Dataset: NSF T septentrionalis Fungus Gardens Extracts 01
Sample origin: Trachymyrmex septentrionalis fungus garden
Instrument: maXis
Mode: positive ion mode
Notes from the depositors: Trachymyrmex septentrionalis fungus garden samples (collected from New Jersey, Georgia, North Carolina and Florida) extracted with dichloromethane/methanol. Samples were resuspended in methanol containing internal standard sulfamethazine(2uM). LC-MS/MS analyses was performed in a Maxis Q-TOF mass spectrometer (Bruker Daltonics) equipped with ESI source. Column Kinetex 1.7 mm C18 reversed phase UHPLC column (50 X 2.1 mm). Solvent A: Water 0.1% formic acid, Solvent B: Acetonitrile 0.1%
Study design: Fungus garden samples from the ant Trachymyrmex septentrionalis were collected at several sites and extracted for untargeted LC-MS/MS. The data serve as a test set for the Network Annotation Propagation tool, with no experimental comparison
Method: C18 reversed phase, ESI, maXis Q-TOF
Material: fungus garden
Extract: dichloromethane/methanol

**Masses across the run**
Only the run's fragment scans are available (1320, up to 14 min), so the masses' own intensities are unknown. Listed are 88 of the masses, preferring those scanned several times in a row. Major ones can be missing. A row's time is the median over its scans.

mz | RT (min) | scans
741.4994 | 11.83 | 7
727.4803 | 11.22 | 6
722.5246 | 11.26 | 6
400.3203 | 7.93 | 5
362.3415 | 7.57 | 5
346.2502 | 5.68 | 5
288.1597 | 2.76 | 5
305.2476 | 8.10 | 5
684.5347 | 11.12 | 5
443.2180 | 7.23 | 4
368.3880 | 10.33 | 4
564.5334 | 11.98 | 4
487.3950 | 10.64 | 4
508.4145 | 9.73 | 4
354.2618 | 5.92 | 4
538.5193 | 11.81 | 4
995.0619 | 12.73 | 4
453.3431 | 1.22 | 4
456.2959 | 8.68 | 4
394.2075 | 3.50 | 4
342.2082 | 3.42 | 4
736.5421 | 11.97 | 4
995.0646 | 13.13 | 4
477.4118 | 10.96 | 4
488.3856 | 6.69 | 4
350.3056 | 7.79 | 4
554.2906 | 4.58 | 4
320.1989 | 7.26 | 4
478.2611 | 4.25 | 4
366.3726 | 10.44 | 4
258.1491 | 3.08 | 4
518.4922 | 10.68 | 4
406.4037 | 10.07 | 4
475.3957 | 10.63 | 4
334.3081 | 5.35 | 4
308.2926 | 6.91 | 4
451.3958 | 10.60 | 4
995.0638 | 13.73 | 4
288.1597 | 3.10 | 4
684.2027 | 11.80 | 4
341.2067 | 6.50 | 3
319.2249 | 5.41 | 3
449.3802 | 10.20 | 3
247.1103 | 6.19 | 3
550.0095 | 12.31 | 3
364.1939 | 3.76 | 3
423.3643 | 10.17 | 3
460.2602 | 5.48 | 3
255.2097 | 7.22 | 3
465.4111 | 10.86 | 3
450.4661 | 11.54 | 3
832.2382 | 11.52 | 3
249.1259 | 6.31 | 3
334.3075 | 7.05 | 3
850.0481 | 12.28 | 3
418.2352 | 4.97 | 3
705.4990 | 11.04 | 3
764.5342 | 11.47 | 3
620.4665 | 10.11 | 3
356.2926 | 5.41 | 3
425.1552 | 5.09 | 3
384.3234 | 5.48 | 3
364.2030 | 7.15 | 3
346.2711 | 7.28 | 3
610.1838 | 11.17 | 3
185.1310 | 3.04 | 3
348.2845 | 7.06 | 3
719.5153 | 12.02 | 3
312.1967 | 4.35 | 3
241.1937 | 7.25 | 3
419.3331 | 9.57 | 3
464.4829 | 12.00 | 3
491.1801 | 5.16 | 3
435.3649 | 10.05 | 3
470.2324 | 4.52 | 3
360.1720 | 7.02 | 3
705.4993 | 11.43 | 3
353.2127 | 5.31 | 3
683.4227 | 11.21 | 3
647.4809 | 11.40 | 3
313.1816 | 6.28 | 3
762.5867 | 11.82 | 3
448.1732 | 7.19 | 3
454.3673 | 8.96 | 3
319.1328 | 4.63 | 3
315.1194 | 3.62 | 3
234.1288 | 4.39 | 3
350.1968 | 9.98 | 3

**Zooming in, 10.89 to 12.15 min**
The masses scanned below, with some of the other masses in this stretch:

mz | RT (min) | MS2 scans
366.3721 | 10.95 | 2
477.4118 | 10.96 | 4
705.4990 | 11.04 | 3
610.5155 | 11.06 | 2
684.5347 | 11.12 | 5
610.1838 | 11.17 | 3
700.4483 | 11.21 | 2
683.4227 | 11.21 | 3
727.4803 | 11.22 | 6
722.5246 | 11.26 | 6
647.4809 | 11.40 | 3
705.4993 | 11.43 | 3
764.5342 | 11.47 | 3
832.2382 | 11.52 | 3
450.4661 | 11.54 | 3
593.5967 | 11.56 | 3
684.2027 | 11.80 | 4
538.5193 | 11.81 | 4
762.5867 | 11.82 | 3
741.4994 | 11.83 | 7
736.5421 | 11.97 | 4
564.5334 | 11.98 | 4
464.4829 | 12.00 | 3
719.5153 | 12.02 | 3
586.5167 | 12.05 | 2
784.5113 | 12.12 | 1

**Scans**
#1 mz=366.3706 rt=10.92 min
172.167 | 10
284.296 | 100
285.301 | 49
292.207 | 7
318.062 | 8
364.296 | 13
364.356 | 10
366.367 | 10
Ion formula probably C24H48NO+. This scan alone may not settle the call.

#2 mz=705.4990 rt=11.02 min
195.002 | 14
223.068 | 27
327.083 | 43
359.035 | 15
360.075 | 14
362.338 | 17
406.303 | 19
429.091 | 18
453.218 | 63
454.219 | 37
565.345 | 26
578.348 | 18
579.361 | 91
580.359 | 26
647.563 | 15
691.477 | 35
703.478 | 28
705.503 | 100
Ion formula probably C45H70O4P+. This scan alone may not settle the call.

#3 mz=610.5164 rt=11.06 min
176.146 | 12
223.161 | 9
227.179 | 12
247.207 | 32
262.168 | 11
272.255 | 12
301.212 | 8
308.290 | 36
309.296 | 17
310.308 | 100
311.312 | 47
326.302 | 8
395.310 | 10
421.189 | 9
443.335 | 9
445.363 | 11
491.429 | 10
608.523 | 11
Ion formula probably C40H68NO3+. This scan alone may not settle the call.

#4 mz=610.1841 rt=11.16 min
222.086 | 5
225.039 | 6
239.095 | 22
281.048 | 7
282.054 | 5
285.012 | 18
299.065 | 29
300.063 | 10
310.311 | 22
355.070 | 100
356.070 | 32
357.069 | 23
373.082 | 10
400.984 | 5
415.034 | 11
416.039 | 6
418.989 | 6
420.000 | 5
Likely siloxane background ion.

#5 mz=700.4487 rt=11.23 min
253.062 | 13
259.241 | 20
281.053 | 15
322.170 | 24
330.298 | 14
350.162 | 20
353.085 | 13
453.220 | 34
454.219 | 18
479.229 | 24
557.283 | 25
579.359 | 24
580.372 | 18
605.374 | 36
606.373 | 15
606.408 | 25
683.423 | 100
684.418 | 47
Precursor loses NH3 to 683.423. No formula scored well. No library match.

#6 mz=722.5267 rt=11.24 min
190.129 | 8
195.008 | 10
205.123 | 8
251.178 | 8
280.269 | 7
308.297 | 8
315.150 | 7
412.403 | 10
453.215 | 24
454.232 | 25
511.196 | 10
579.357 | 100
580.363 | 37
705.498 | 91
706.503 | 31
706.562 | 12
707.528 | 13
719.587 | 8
Ion formula probably C45H73NO4P+. This ion alone may not settle the call.
Annotated peaks:
251.178 = C12H28O3P+
579.357 = C36H52O4P+ (loss of C9H21N)
705.498 = C45H70O4P+ (loss of NH3)

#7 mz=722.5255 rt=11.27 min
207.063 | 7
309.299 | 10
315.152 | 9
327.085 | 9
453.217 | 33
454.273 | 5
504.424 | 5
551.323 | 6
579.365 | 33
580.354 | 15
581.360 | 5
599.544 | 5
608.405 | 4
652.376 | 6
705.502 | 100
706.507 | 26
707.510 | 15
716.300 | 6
Ion formula probably C45H73NO4P+. This ion alone may not settle the call.
Annotated peaks:
453.217 = C27H34O4P+
580.354 = C35H51NO4P+ (loss of C10H22)
705.502 = C45H70O4P+ (loss of NH3)

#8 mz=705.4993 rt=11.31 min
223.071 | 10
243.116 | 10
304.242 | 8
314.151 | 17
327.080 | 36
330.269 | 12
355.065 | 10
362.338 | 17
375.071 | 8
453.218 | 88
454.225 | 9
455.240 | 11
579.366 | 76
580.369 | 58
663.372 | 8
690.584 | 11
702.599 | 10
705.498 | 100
Ion formula probably C45H70O4P+. This scan alone may not settle the call.

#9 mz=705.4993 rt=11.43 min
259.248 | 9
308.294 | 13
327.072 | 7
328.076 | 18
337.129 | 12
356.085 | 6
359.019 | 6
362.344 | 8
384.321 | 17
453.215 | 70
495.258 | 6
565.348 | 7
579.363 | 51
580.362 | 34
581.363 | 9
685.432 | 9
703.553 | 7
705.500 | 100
Ion formula probably C45H70O4P+. This scan alone may not settle the call.

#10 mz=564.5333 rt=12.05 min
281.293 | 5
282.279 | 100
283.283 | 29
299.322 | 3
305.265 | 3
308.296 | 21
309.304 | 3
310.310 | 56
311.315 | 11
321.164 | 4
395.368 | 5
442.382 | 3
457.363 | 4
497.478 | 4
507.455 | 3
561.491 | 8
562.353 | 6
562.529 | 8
Composition C36H70NO3+; not identified further.
Annotated peaks:
282.279 = C18H36NO+
308.296 = C20H38NO+
310.310 = C20H40NO+

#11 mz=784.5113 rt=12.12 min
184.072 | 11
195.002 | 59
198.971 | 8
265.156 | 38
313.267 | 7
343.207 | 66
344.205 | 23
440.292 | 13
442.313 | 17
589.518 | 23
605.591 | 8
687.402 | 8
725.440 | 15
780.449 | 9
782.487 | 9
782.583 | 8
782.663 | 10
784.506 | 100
Precursor loses C3H9N to 725.440. No formula scored well. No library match.

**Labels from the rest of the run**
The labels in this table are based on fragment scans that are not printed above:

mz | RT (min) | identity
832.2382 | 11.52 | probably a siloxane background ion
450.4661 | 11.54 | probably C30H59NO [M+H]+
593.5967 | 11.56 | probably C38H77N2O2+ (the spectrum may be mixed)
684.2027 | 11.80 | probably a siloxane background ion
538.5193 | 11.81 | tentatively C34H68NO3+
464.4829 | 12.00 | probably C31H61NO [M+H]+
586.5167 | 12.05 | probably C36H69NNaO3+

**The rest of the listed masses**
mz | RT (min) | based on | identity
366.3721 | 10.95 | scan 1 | tentatively C24H48NO+
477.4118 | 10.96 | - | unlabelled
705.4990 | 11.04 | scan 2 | tentatively C45H70O4P+
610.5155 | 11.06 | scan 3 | tentatively C40H68NO3+
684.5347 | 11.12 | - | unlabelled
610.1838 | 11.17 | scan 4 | probably a siloxane background ion
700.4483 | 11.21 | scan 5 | unlabelled
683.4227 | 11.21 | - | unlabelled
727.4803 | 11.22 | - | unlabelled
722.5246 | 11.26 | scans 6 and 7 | tentatively C45H73NO4P+
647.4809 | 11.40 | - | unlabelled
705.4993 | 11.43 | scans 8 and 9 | tentatively C45H70O4P+
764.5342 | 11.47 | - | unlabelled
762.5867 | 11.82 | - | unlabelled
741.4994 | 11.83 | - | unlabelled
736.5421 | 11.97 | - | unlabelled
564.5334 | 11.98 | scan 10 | C36H70NO3+
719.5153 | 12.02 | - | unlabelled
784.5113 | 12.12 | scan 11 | unlabelled